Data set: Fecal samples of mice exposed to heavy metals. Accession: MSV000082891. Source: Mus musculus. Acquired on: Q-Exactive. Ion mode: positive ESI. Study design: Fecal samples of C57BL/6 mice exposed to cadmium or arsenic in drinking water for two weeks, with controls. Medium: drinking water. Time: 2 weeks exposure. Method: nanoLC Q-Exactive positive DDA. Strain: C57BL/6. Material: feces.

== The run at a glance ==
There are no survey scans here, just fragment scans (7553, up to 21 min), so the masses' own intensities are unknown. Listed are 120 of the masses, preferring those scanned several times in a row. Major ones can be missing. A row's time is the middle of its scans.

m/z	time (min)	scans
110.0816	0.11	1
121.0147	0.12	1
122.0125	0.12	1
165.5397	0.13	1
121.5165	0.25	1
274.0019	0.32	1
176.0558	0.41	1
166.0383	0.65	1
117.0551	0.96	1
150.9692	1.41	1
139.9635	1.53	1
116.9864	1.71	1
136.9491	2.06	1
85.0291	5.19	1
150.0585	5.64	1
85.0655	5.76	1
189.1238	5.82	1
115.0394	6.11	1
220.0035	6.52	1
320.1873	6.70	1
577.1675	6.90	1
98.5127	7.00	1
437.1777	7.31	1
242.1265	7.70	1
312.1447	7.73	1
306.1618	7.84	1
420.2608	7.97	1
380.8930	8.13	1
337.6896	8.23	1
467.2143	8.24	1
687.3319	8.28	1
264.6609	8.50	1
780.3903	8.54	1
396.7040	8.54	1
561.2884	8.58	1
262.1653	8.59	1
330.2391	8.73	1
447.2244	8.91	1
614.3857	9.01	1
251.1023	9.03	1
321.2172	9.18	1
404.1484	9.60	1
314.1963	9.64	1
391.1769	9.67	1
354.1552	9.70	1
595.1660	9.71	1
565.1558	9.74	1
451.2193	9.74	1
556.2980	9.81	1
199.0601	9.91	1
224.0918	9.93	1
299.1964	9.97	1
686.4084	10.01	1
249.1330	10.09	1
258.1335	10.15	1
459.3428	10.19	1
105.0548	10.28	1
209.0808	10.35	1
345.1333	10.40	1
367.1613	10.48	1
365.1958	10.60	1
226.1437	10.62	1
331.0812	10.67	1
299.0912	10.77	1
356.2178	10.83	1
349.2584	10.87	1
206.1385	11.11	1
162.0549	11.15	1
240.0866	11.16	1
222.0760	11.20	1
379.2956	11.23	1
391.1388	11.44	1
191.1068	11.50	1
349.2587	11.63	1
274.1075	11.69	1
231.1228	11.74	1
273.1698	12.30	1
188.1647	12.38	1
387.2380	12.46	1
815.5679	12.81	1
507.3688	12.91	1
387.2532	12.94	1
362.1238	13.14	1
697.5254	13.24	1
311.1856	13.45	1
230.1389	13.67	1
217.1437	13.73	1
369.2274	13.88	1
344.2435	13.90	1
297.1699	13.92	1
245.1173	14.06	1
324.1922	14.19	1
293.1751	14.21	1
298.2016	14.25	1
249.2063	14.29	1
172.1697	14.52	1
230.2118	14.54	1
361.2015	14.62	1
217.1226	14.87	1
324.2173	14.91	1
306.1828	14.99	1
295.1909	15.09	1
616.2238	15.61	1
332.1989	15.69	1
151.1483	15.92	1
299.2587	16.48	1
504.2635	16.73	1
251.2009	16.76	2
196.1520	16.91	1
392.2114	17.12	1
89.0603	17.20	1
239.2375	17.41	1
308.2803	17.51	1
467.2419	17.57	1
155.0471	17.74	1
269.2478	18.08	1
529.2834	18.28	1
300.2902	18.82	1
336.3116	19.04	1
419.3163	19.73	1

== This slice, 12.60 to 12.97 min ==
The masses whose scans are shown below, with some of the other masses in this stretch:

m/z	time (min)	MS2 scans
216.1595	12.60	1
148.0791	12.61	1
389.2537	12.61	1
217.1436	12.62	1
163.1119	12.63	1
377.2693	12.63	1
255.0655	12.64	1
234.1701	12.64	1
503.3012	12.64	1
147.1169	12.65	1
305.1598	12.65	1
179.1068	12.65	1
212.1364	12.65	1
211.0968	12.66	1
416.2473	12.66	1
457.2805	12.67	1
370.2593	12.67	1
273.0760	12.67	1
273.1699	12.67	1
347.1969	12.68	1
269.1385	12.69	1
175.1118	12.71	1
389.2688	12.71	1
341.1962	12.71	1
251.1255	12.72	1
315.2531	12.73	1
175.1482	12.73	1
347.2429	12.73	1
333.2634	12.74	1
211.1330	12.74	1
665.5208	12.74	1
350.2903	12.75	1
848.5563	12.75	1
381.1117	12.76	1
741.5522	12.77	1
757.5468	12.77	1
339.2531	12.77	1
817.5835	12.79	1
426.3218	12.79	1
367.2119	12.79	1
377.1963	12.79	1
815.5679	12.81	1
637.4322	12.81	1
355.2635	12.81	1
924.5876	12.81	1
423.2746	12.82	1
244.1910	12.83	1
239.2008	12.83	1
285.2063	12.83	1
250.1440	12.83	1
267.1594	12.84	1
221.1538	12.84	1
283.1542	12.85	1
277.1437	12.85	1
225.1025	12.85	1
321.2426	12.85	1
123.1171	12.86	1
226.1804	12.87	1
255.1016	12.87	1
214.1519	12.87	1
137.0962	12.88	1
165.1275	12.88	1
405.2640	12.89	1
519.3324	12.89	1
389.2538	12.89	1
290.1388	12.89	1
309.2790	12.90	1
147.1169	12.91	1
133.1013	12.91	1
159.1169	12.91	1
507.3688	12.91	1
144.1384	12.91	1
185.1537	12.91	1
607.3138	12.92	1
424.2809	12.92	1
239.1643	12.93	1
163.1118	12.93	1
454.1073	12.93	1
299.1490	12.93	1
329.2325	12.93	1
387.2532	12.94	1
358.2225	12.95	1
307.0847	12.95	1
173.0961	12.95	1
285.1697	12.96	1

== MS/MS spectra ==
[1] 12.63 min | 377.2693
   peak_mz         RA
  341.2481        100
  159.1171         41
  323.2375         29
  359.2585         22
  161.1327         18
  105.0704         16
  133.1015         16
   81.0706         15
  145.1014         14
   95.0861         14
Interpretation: Tentatively Norcholic acid, CC(CC(=O)O)C1CCC2C3C(O)CC4CC(O)CCC4(C)C3CC(O)C12C (C23H38O5, [M+H-H2O]+). Estimated probability 0.57. Class: Steroids and steroid derivatives.
Assigned peaks: 81.0706: C6H9+; 95.0861: C7H11+; 105.0704: C8H9+; 133.1015: C10H13+; 145.1014: C11H13+; 159.1171: C12H15+; 161.1327: C12H17+; 323.2375: C23H31O+ (loss of 3 H2O); 341.2481: C23H33O2+ (loss of 2 H2O); 359.2585: C23H35O3+ (loss of H2O)
Possible structures (probability): Norcholic acid, CC(CC(=O)O)C1CCC2C3C(O)CC4CC(O)CCC4(C)C3CC(O)C12C as [M+H-H2O]+: 0.57; Noravicholic acid, CC(CC(=O)O)C1C(O)CC2C3C(O)CC4CC(O)CCC4(C)C3CCC21C as [M+H-H2O]+: 0.06; CC(CC(=O)O)C1CCC2C3C=CC4CC(O)CCC4(C)C3CC(O)C12C as [M+H]+: 0.05; Norhyocholic acid, CC(CC(=O)O)C1CCC2C3C(O)C(O)C4CC(O)CCC4(C)C3CCC12C as [M+H-H2O]+: 0.03; none of these: 0.29

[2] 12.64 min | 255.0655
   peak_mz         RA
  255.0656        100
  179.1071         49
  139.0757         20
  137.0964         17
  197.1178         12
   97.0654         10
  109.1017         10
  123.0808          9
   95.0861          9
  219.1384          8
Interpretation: The ion is C15H11O4+. This ion alone may not settle the call.

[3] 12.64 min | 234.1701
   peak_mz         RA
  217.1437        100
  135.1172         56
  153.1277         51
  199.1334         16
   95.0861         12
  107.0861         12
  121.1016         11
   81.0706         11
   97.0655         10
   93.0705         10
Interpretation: Tentatively Undecanedioic acid, O=C(O)CCCCCCCCCC(=O)O (C11H20O4, [M+NH4]+). Estimated probability 0.65.
Assigned peaks: 81.0706: C6H9+; 93.0705: C7H9+; 95.0861: C7H11+; 97.0655: C6H9O+; 107.0861: C8H11+; 121.1016: C9H13+; 135.1172: C10H15+; 153.1277: C10H17O+; 199.1334: C11H19O3+ (loss of H2O + NH3); 217.1437: C11H21O4+ (loss of NH3)
Possible structures for C11H20O4 [M+NH4]+ (probability): Undecanedioic acid, O=C(O)CCCCCCCCCC(=O)O: 0.65; none of these: 0.35

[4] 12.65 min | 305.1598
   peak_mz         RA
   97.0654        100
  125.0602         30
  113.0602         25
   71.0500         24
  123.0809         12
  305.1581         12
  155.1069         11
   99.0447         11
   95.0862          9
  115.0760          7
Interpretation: Ion formula probably C14H25O7+. Estimated probability 0.63.
Assigned peaks: 71.0500: C4H7O+; 95.0862: C7H11+; 97.0654: C6H9O+; 99.0447: C5H7O2+; 113.0602: C6H9O2+; 115.0760: C6H11O2+; 123.0809: C8H11O+; 125.0602: C7H9O2+; 155.1069: C9H15O2+; 305.1581: C14H25O7+ (precursor)

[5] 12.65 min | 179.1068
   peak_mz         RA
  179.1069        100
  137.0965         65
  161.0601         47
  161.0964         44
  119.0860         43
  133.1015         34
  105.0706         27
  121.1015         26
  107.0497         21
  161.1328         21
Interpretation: Ion C11H15O2+, likely [M+H]+ of C11H14O2; structure open. Estimated probability 0.81.
Assigned peaks: 105.0706: C8H9+ (loss of C3H6O2); 107.0497: C7H7O+ (loss of C4H8O); 119.0860: C9H11+ (loss of C2H4O2); 121.1015: C9H13+ (loss of C2H2O2); 133.1015: C10H13+ (loss of CH2O2); 137.0965: C9H13O+ (loss of C2H2O); 161.0964: C11H13O+ (loss of H2O); 179.1069: C11H15O2+ (precursor)

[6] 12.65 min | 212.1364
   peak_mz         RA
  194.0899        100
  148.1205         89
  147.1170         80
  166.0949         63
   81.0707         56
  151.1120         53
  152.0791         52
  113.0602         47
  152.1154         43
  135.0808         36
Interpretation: The ion is C12H19O3+. What was isolated is the M+1 isotope of that ion. Estimated probability 0.98.

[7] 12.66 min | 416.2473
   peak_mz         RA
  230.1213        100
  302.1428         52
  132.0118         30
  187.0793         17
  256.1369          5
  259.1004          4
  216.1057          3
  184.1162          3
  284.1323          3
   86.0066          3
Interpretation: Tentative formulas, best first: C21H38NO5S+, score 0.84. If right, neutral C21H37NO5S, [M+H]+. If C21H38NO5S+: assigned product ions: 302.1428 C14H24NO4S+, 259.1004 C12H19O4S+, 256.1369 C13H22NO2S+, 230.1213 C11H20NO2S+, 187.0793 C9H15O2S+, 132.0118 C4H6NO2S+.

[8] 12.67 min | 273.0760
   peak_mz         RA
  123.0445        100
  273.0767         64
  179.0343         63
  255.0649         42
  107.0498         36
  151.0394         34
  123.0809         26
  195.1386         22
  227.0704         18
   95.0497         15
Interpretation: [M+H]+ of C15H12O5; a weak lead is BIDD:ER0071, O=C1c2c(O)cc(O)cc2OCC1c1ccc(O)cc1 or something close to it. Estimated probability 0.51.
Assigned peaks: 95.0497: C6H7O+; 107.0498: C7H7O+; 123.0445: C7H7O2+; 151.0394: C8H7O3+; 179.0343: C9H7O4+ (loss of C6H6O); 227.0704: C14H11O3+ (loss of CH2O2); 273.0767: C15H13O5+ (precursor)
Possible structures for C15H12O5 [M+H]+ (probability): BIDD:ER0071, O=C1c2c(O)cc(O)cc2OCC1c1ccc(O)cc1: 0.34; 6-Hydroxydihydrodaidzein, O=C1c2cc(O)c(O)cc2OCC1c1ccc(O)cc1: 0.19; 6,7-dihydroxy-3-(4-hydroxyphenyl)-3,4-dihydrochromen-2-one, O=C1Oc2cc(O)c(O)cc2CC1c1ccc(O)cc1: 0.09; 7,8-dihydroxy-3-(4-hydroxyphenyl)-3,4-dihydrochromen-2-one, O=C1Oc2c(ccc(O)c2O)CC1c1ccc(O)cc1: 0.07; 8-Hydroxydihydrodaidzein, O=C1c2ccc(O)c(O)c2OCC1c1ccc(O)cc1: 0.07; none of these: 0.24

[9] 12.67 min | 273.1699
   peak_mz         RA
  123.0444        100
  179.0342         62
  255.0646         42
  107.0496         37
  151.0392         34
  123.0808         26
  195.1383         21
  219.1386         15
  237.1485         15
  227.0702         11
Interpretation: Ion C14H25O5+, likely [M+H]+ of C14H24O5; structure open. Estimated probability 0.76.
Assigned peaks: 107.0496: C7H7O+; 123.0444: C7H7O2+; 123.0808: C8H11O+; 195.1383: C12H19O2+ (loss of C2H6O3); 219.1386: C14H19O2+ (loss of 3 H2O); 237.1485: C14H21O3+ (loss of 2 H2O)

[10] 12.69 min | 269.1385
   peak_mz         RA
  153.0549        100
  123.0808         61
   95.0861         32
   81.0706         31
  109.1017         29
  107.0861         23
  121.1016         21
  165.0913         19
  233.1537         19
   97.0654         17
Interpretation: Ion C14H21O5+, likely [M+H]+ of C14H20O5; structure open. Estimated probability 0.82.
Assigned peaks: 81.0706: C6H9+; 95.0861: C7H11+; 97.0654: C6H9O+; 107.0861: C8H11+; 109.1017: C8H13+; 121.1016: C9H13+; 123.0808: C8H11O+; 153.0549: C8H9O3+; 165.0913: C10H13O2+

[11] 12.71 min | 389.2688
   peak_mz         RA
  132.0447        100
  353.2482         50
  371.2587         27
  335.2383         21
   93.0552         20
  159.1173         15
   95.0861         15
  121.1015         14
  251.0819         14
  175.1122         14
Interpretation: The ion is C24H37O4+. Estimated probability 0.99.
Assigned peaks: 93.0552: C3H9O3+; 95.0861: C7H11+; 121.1015: C9H13+; 159.1173: C12H15+; 175.1122: C12H15O+; 335.2383: C24H31O+ (loss of 3 H2O); 353.2482: C24H33O2+ (loss of 2 H2O); 371.2587: C24H35O3+ (loss of H2O)
Possible structures (probability): 3beta-Hydroxy-7-oxochol-5-en-24-oic Acid, CC(CCC(=O)O)C1CCC2C3C(=O)C=C4CC(O)CCC4(C)C3CCC12C as [M+H]+: 0.12; 3,6-Diketocholanic acid, CC(CCC(=O)O)C1CCC2C3CC(=O)C4CC(=O)CCC4(C)C3CCC12C as [M+H]+: 0.05; CC(CCC(=O)O)C1CCC2C3C(=O)C(O)C4CC(O)CCC4(C)C3CCC12C as [M+H-H2O]+: 0.05; 3beta-Hydroxy-11-oxo-5beta-chol-8-en-24-oic Acid, CC(CCC(=O)O)C1CCC2C3=C(C(=O)CC21C)C1(C)CCC(O)CC1CC3 as [M+H]+: 0.04; none of these: 0.74

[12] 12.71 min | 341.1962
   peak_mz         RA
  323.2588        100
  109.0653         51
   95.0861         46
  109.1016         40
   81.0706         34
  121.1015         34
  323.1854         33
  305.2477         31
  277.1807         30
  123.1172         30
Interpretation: Ion formula probably C18H29O6+. Estimated probability 0.78.
Assigned peaks: 81.0706: C6H9+; 95.0861: C7H11+; 109.0653: C7H9O+; 109.1016: C8H13+; 121.1015: C9H13+; 123.1172: C9H15+; 277.1807: C17H25O3+ (loss of CH2O2 + H2O); 323.1854: C18H27O5+ (loss of H2O)

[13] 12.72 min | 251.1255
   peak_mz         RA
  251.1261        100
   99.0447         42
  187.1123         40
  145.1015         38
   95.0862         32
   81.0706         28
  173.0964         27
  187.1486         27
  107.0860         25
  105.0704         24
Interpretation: Ion C12H20NaO4+, likely [M+Na]+ of C12H20O4; structure open. Estimated probability 0.77.
Assigned peaks: 81.0706: C6H9+; 95.0862: C7H11+; 99.0447: C5H7O2+; 105.0704: C8H9+; 107.0860: C8H11+; 145.1015: C11H13+; 173.0964: C12H13O+; 251.1261: C12H20NaO4+ (precursor)

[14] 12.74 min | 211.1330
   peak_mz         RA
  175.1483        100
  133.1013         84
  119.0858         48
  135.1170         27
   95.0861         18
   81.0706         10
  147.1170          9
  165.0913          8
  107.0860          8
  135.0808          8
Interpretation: Ion C12H19O3+, likely [M+H]+ of C12H18O3; structure open. Estimated probability 0.75.
Assigned peaks: 81.0706: C6H9+; 95.0861: C7H11+; 107.0860: C8H11+; 119.0858: C9H11+ (loss of C3H8O3); 133.1013: C10H13+ (loss of C2H6O3); 135.0808: C9H11O+ (loss of C3H8O2); 135.1170: C10H15+ (loss of C2H4O3); 147.1170: C11H15+ (loss of CH2O2 + H2O); 165.0913: C10H13O2+ (loss of C2H6O)

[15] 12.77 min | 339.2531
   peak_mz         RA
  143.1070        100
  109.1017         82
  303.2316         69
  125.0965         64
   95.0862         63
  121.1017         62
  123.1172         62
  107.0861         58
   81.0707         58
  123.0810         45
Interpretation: Ion C20H35O4+, likely [M+H]+ of C20H34O4; structure open. Estimated probability 0.76.
Assigned peaks: 81.0707: C6H9+; 95.0862: C7H11+; 107.0861: C8H11+; 109.1017: C8H13+; 121.1017: C9H13+; 123.0810: C8H11O+; 123.1172: C9H15+; 125.0965: C8H13O+; 143.1070: C8H15O2+

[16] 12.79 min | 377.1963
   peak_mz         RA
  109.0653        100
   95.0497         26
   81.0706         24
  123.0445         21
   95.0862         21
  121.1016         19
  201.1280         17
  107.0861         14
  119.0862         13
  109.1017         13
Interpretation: Ion C21H29O6+, likely [M+H]+ of C21H28O6; structure open. Estimated probability 0.91.
Assigned peaks: 81.0706: C6H9+; 95.0497: C6H7O+; 95.0862: C7H11+; 107.0861: C8H11+; 109.0653: C7H9O+; 109.1017: C8H13+; 119.0862: C9H11+; 121.1016: C9H13+; 123.0445: C7H7O2+; 201.1280: C14H17O+
Possible structures for C21H28O6 [M+H]+ (probability): CC1CC2=C(CC3C(C)(CCC4(O)C(C)(C)C5OC5C(=O)C34C)O2)C(=O)O1: 0.21; none of these: 0.79

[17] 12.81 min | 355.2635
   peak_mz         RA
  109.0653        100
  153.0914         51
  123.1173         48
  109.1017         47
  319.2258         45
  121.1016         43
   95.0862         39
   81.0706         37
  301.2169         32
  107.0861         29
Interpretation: The ion is C24H35O2+. May be an in-source fragment. Estimated probability 0.99.
Assigned peaks: 81.0706: C6H9+; 95.0862: C7H11+; 107.0861: C8H11+; 109.0653: C7H9O+; 109.1017: C8H13+; 121.1016: C9H13+; 123.1173: C9H15+; 153.0914: C9H13O2+; 301.2169: C20H29O2+ (loss of C4H6)

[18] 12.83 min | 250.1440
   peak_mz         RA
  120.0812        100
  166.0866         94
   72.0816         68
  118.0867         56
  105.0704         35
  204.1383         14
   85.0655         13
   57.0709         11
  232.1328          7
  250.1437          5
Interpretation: The ion is C14H20NO3+. Estimated probability 1.00.
Assigned peaks: 57.0709: C4H9+; 72.0816: C4H10N+; 85.0655: C5H9O+; 105.0704: C8H9+; 118.0867: C5H12NO2+; 120.0812: C8H10N+; 166.0866: C9H12NO2+ (loss of C5H8O); 204.1383: C13H18NO+ (loss of CH2O2); 250.1437: C14H20NO3+ (precursor)

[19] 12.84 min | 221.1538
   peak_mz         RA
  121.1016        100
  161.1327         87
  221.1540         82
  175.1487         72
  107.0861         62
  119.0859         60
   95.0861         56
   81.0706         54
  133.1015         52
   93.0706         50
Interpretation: The ion is C14H21O2+. Estimated probability 1.00.
Assigned peaks: 81.0706: C6H9+; 93.0706: C7H9+; 95.0861: C7H11+; 107.0861: C8H11+; 119.0859: C9H11+; 121.1016: C9H13+; 133.1015: C10H13+ (loss of C4H8O2); 161.1327: C12H17+ (loss of C2H4O2); 175.1487: C13H19+ (loss of CH2O2); 221.1540: C14H21O2+ (precursor)

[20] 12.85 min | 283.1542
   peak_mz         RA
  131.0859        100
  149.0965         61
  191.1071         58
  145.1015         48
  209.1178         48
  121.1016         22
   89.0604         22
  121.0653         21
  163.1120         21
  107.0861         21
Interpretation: The ion is C15H23O5+. Estimated probability 1.00.
Assigned peaks: 89.0604: C4H9O2+; 107.0861: C8H11+; 121.0653: C8H9O+; 121.1016: C9H13+; 131.0859: C10H11+; 145.1015: C11H13+; 149.0965: C10H13O+; 163.1120: C11H15O+; 191.1071: C12H15O2+ (loss of C3H8O3); 209.1178: C12H17O3+ (loss of C3H6O2)

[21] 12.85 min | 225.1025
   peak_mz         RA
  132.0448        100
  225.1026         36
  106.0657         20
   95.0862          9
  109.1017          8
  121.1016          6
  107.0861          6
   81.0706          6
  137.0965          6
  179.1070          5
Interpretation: Ion formula probably C14H13N2O+. Estimated probability 0.59.
Assigned peaks: 81.0706: C6H9+; 106.0657: C7H8N+; 132.0448: C8H6NO+ (loss of C6H7N); 225.1026: C14H13N2O+ (precursor)

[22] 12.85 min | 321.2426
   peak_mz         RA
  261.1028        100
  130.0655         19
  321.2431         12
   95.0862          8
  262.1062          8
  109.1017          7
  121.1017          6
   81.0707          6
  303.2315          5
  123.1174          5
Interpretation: The ion is C20H33O3+. Much of the strong signal is not assigned to this ion.

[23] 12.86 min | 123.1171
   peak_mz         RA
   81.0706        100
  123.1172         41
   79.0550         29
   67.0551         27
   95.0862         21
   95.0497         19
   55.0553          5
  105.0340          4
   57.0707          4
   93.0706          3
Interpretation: The ion is C9H15+. Estimated probability 1.00.
Assigned peaks: 55.0553: C4H7+ (loss of C5H8); 67.0551: C5H7+ (loss of C4H8); 79.0550: C6H7+ (loss of C3H8); 81.0706: C6H9+ (loss of C3H6); 95.0862: C7H11+ (loss of C2H4); 123.1172: C9H15+ (precursor)

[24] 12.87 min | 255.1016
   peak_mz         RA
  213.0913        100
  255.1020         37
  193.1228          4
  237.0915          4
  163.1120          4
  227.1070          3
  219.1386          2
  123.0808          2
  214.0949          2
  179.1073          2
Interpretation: The ion is C16H15O3+. Estimated probability 1.00.
Assigned peaks: 213.0913: C14H13O2+ (loss of C2H2O); 237.0915: C16H13O2+ (loss of H2O); 255.1020: C16H15O3+ (precursor)

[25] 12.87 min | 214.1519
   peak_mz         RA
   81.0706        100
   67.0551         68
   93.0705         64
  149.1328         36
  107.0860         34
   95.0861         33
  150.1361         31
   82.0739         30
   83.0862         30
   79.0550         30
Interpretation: The ion is C12H21O3+. What was isolated is the M+1 isotope of that ion. Estimated probability 0.98.

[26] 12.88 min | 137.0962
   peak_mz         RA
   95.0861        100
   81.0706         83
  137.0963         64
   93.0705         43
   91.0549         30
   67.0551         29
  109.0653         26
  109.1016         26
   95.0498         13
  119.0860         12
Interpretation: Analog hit: Myrtenal | CC1(C)C2CC=C(C=O)C1C2 | [M+H]+ | delta -14.0157 | -CH2. (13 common, 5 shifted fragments) Ion C9H13O+, neutral C9H12O. Suggests one CH2 fewer (demethylated form or lower homolog). The formula is firmer than the structure.
Assigned peaks: 67.0551: C5H7+ (loss of C4H6O); 81.0706: C6H9+ (loss of C3H4O); 91.0549: C7H7+ (loss of C2H6O); 93.0705: C7H9+ (loss of C2H4O); 95.0498: C6H7O+ (loss of C3H6); 95.0861: C7H11+ (loss of C2H2O); 109.0653: C7H9O+ (loss of C2H4); 109.1016: C8H13+ (loss of CO); 119.0860: C9H11+ (loss of H2O); 137.0963: C9H13O+ (precursor)

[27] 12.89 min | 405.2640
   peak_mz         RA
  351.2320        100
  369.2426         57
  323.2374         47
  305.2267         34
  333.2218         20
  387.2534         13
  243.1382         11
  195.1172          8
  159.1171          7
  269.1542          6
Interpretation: [M+H]+, C24H36O5, CC(CCC(=O)O)C1CCC2C3C(=O)CC4CC(O)CCC4(C)C3CC(=O)C12C, 3a-7,12-diketo-cholanic-acid [level 2].
Assigned peaks: 159.1171: C12H15+; 195.1172: C15H15+; 243.1382: C16H19O2+; 305.2267: C23H29+; 323.2374: C23H31O+; 333.2218: C24H29O+; 351.2320: C24H31O2+ (loss of 3 H2O); 369.2426: C24H33O3+ (loss of 2 H2O); 387.2534: C24H35O4+ (loss of H2O)

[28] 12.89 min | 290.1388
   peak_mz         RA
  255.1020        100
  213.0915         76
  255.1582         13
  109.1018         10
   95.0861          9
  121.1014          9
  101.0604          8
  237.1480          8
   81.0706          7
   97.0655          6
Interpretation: Ion C16H20NO4+, likely [M+NH4]+ of C16H16O4; structure open. Estimated probability 0.96.
Assigned peaks: 81.0706: C6H9+; 95.0861: C7H11+; 97.0655: C6H9O+; 101.0604: C5H9O2+; 109.1018: C8H13+; 121.1014: C9H13+; 213.0915: C14H13O2+ (loss of C2H7NO2); 255.1020: C16H15O3+ (loss of H2O + NH3)

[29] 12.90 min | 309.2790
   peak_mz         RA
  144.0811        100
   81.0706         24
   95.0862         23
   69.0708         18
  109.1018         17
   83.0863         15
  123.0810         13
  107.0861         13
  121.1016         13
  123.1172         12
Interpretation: The ion is C20H37O2+. Estimated probability 1.00.
Assigned peaks: 69.0708: C5H9+; 81.0706: C6H9+; 83.0863: C6H11+; 95.0862: C7H11+; 107.0861: C8H11+; 109.1018: C8H13+; 121.1016: C9H13+; 123.0810: C8H11O+; 123.1172: C9H15+

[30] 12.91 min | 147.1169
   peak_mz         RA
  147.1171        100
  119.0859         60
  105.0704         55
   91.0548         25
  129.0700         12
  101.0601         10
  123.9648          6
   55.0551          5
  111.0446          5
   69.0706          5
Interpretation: The ion is C11H15+. Estimated probability 1.00.
Assigned peaks: 55.0551: C4H7+ (loss of C7H8); 69.0706: C5H9+ (loss of C6H6); 91.0548: C7H7+ (loss of C4H8); 105.0704: C8H9+ (loss of C3H6); 119.0859: C9H11+ (loss of C2H4); 147.1171: C11H15+ (precursor)

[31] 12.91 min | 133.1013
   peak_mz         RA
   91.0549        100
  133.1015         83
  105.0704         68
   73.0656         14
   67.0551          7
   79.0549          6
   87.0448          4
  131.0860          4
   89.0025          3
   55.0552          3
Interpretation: The ion is C10H13+. Estimated probability 1.00.
Assigned peaks: 67.0551: C5H7+ (loss of C5H6); 79.0549: C6H7+ (loss of C4H6); 91.0549: C7H7+ (loss of C3H6); 105.0704: C8H9+ (loss of C2H4); 133.1015: C10H13+ (precursor)

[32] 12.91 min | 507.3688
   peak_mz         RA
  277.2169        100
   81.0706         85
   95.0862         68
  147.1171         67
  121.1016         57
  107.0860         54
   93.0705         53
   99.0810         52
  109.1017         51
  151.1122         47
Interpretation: Ion C30H51O6+, likely [M+H]+ of C30H50O6; structure open. Estimated probability 0.72.
Assigned peaks: 81.0706: C6H9+; 93.0705: C7H9+; 95.0862: C7H11+; 99.0810: C6H11O+; 107.0860: C8H11+; 109.1017: C8H13+; 121.1016: C9H13+; 147.1171: C11H15+; 151.1122: C10H15O+; 277.2169: C18H29O2+

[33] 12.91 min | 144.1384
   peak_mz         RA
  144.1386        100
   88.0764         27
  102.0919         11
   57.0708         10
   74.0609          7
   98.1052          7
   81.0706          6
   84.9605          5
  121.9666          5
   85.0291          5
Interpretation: Ion C8H18NO+, likely [M+H]+ of C8H17NO; structure open. Estimated probability 0.95.
Assigned peaks: 57.0708: C4H9+ (loss of C4H9NO); 74.0609: C3H8NO+ (loss of C5H10); 81.0706: C6H9+; 88.0764: C4H10NO+ (loss of C4H8); 102.0919: C5H12NO+ (loss of C3H6); 144.1386: C8H18NO+ (precursor)
Possible structures for C8H17NO [M+H]+ (probability): Octanamide, CCCCCCCC(N)=O: 0.38; none of these: 0.62

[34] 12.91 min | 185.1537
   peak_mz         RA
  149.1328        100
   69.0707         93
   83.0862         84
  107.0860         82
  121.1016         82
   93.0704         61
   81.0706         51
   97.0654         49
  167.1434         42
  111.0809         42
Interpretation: The ion is C11H21O2+. Estimated probability 0.92.
Assigned peaks: 69.0707: C5H9+; 81.0706: C6H9+; 83.0862: C6H11+; 93.0704: C7H9+; 97.0654: C6H9O+ (loss of C5H12O); 107.0860: C8H11+; 111.0809: C7H11O+ (loss of C4H10O); 121.1016: C9H13+; 149.1328: C11H17+ (loss of 2 H2O); 167.1434: C11H19O+ (loss of H2O)

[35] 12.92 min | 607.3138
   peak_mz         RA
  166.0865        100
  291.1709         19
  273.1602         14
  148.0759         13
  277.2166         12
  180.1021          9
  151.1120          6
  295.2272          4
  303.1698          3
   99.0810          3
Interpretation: Ion formula probably C33H43N4O7+. Estimated probability 0.88.
Assigned peaks: 148.0759: C9H10NO+; 151.1120: C10H15O+; 166.0865: C9H12NO2+; 180.1021: C10H14NO2+; 273.1602: C16H21N2O2+; 277.2166: C18H29O2+; 291.1709: C16H23N2O3+; 295.2272: C18H31O3+

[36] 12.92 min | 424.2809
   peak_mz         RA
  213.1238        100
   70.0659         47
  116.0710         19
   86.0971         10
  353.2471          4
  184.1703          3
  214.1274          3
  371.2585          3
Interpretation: Ion C22H38N3O5+, likely [M+H]+ of C22H37N3O5; structure open. Estimated probability 0.99.
Assigned peaks: 70.0659: C4H8N+; 86.0971: C5H12N+; 116.0710: C5H10NO2+; 213.1238: C10H17N2O3+

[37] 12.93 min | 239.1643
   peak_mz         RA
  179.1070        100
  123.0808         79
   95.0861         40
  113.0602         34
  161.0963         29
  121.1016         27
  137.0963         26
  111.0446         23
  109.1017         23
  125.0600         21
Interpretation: Ion C14H23O3+, likely [M+H]+ of C14H22O3; structure open. Estimated probability 0.79.
Assigned peaks: 95.0861: C7H11+; 109.1017: C8H13+; 111.0446: C6H7O2+; 113.0602: C6H9O2+; 121.1016: C9H13+; 123.0808: C8H11O+; 125.0600: C7H9O2+; 137.0963: C9H13O+; 161.0963: C11H13O+; 179.1070: C11H15O2+ (loss of C3H8O)

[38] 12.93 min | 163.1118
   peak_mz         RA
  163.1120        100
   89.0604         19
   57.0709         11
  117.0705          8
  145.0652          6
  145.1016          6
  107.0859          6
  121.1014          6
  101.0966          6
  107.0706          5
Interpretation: The ion is C11H15O+. Estimated probability 0.97.
Assigned peaks: 57.0709: C4H9+; 107.0859: C8H11+ (loss of C3H4O); 117.0705: C9H9+ (loss of C2H6O); 121.1014: C9H13+ (loss of C2H2O); 145.1016: C11H13+ (loss of H2O); 163.1120: C11H15O+ (precursor)

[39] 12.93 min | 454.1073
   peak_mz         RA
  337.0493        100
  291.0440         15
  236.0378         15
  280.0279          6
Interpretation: Tentative formulas, best first: C22H20N3O6S+, score 0.45.

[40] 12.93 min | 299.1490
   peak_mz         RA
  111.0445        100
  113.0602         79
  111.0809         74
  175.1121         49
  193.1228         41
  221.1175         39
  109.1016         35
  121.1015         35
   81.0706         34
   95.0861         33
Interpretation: Ion C15H23O6+, likely [M+H]+ of C15H22O6; structure open. Estimated probability 0.75.
Assigned peaks: 81.0706: C6H9+; 95.0861: C7H11+; 109.1016: C8H13+; 111.0445: C6H7O2+; 111.0809: C7H11O+; 113.0602: C6H9O2+; 121.1015: C9H13+; 175.1121: C12H15O+; 193.1228: C12H17O2+; 221.1175: C13H17O3+ (loss of C2H6O3)

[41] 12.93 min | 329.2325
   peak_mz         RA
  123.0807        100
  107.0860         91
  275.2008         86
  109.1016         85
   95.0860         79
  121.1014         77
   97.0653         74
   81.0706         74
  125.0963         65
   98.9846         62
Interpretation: Ion formula probably C18H33O5+. Estimated probability 0.81.
Assigned peaks: 81.0706: C6H9+; 95.0860: C7H11+; 97.0653: C6H9O+; 107.0860: C8H11+; 109.1016: C8H13+; 121.1014: C9H13+; 123.0807: C8H11O+; 125.0963: C8H13O+; 275.2008: C18H27O2+ (loss of 3 H2O)

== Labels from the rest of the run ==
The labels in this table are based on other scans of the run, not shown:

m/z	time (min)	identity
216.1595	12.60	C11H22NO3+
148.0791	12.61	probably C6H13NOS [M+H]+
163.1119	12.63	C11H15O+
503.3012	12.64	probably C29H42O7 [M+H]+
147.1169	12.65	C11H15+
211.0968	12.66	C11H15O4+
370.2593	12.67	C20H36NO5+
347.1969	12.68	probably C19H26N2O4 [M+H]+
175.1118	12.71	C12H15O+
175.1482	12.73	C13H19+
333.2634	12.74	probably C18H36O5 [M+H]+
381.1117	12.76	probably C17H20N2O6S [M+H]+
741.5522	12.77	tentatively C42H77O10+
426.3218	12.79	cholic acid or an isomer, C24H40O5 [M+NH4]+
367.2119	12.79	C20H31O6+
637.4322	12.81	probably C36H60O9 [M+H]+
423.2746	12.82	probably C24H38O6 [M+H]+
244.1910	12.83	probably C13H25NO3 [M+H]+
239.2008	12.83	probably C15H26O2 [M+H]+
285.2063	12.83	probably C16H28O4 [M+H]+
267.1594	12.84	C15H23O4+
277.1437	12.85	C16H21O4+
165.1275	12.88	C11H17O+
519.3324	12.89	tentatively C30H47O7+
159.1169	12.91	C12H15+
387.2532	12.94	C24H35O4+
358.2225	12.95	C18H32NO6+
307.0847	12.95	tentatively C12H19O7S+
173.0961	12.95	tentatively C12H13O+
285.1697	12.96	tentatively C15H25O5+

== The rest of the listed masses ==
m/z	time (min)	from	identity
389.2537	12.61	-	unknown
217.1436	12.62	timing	probably [M+H]+ of the molecule that gives 234.1701 (tentatively Undecanedioic acid)
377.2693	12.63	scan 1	tentatively Norcholic acid, C23H38O5 [M+H-H2O]+
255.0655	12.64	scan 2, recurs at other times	probably C15H11O4+ (perhaps background, or a peak's tail)
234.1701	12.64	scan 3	tentatively Undecanedioic acid, C11H20O4 [M+NH4]+
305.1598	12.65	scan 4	tentatively C14H25O7+
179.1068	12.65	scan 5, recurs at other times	probably C11H14O2 [M+H]+ (perhaps background, or a peak's tail)
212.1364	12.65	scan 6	perhaps an isotope peak of C12H19O3+
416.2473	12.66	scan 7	unknown
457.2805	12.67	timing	probably [2M+H]+ of the molecule that gives 251.1255 (C12H20O4)
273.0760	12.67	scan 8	tentatively BIDD:ER0071 or an isomer, C15H12O5 [M+H]+
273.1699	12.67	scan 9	probably C14H24O5 [M+H]+
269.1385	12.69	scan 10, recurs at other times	probably C14H20O5 [M+H]+ (perhaps background, or a peak's tail)
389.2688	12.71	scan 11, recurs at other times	C24H37O4+ (perhaps background, or a peak's tail)
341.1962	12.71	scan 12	tentatively C18H29O6+
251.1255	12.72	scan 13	probably C12H20O4 [M+Na]+
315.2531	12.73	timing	probably [M+H-H2O]+ of the molecule that gives 333.2634 (C18H36O5)
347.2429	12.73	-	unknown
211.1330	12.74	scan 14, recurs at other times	probably C12H18O3 [M+H]+ (perhaps background, or a peak's tail)
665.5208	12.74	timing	probably [2M+H]+ of the molecule that gives 333.2634 (C18H36O5)
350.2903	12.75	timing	probably [M+NH4]+ of the molecule that gives 333.2634 (C18H36O5)
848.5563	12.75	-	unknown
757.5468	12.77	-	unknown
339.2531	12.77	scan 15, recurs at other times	probably C20H34O4 [M+H]+ (perhaps background, or a peak's tail)
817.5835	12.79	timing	probably [2M+H]+ of the molecule that gives 426.3218 (cholic acid or an isomer)
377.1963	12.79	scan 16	probably C21H28O6 [M+H]+
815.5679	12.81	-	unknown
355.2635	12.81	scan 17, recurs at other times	C24H35O2+ (perhaps background, or a peak's tail)
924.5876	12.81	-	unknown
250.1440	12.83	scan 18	C14H20NO3+
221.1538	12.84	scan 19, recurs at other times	C14H21O2+ (perhaps background, or a peak's tail)
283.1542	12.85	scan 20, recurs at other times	C15H23O5+ (perhaps background, or a peak's tail)
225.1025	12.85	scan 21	tentatively C14H13N2O+
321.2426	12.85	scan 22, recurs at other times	probably C20H33O3+ (the spectrum may be mixed) (perhaps background, or a peak's tail)
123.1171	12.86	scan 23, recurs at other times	C9H15+ (perhaps background, or a peak's tail)
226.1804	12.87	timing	probably [M+H-H2O]+ of the molecule that gives 244.1910 (C13H25NO3)
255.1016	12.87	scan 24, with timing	probably [M+H-H2O]+ of the molecule that gives 290.1388 (C16H16O4)
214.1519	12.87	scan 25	perhaps an isotope peak of C12H21O3+
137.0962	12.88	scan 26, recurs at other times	probably C9H12O [M+H]+ (perhaps background, or a peak's tail)
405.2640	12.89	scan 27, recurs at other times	putatively 3a-7,12-diketo-cholanic-acid, C24H36O5 [M+H]+ (perhaps background, or a peak's tail)
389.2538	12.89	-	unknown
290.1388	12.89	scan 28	probably C16H16O4 [M+NH4]+
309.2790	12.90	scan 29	C20H37O2+
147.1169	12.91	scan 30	C11H15+
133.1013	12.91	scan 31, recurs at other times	C10H13+ (perhaps background, or a peak's tail)
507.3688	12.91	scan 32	probably C30H50O6 [M+H]+
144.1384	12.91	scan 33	probably C8H17NO [M+H]+
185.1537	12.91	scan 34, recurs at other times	C11H21O2+ (perhaps background, or a peak's tail)
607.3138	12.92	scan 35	tentatively C33H43N4O7+
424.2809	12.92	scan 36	probably C22H37N3O5 [M+H]+
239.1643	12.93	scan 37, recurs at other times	probably C14H22O3 [M+H]+ (perhaps background, or a peak's tail)
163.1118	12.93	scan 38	C11H15O+
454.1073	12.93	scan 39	unknown
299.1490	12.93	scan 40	probably C15H22O6 [M+H]+
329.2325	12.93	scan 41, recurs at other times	tentatively C18H33O5+ (perhaps background, or a peak's tail)

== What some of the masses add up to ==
- At 12.64 min, 2 masses probably come from one molecule, tentatively Undecanedioic acid (C11H20O4): 234.1701 [M+NH4]+ and 217.1436 [M+H]+.
- At 12.72 min, 2 masses probably come from one molecule, C12H20O4: 251.1255 [M+Na]+ and 457.2805 [2M+H]+.
- At 12.74 min, 4 masses probably come from one molecule, C18H36O5: 333.2634 [M+H]+, 350.2903 [M+NH4]+, 315.2531 [M+H-H2O]+ and 665.5208 [2M+H]+.
- At 12.79 min, 2 masses probably come from one molecule, cholic acid or an isomer (C24H40O5): 426.3218 [M+NH4]+ and 817.5835 [2M+H]+.
- At 12.83 min, 2 masses probably come from one molecule, C13H25NO3: 244.1910 [M+H]+ and 226.1804 [M+H-H2O]+.
- At 12.89 min, 2 masses probably come from one molecule, C16H16O4: 290.1388 [M+NH4]+ and 255.1016 [M+H-H2O]+.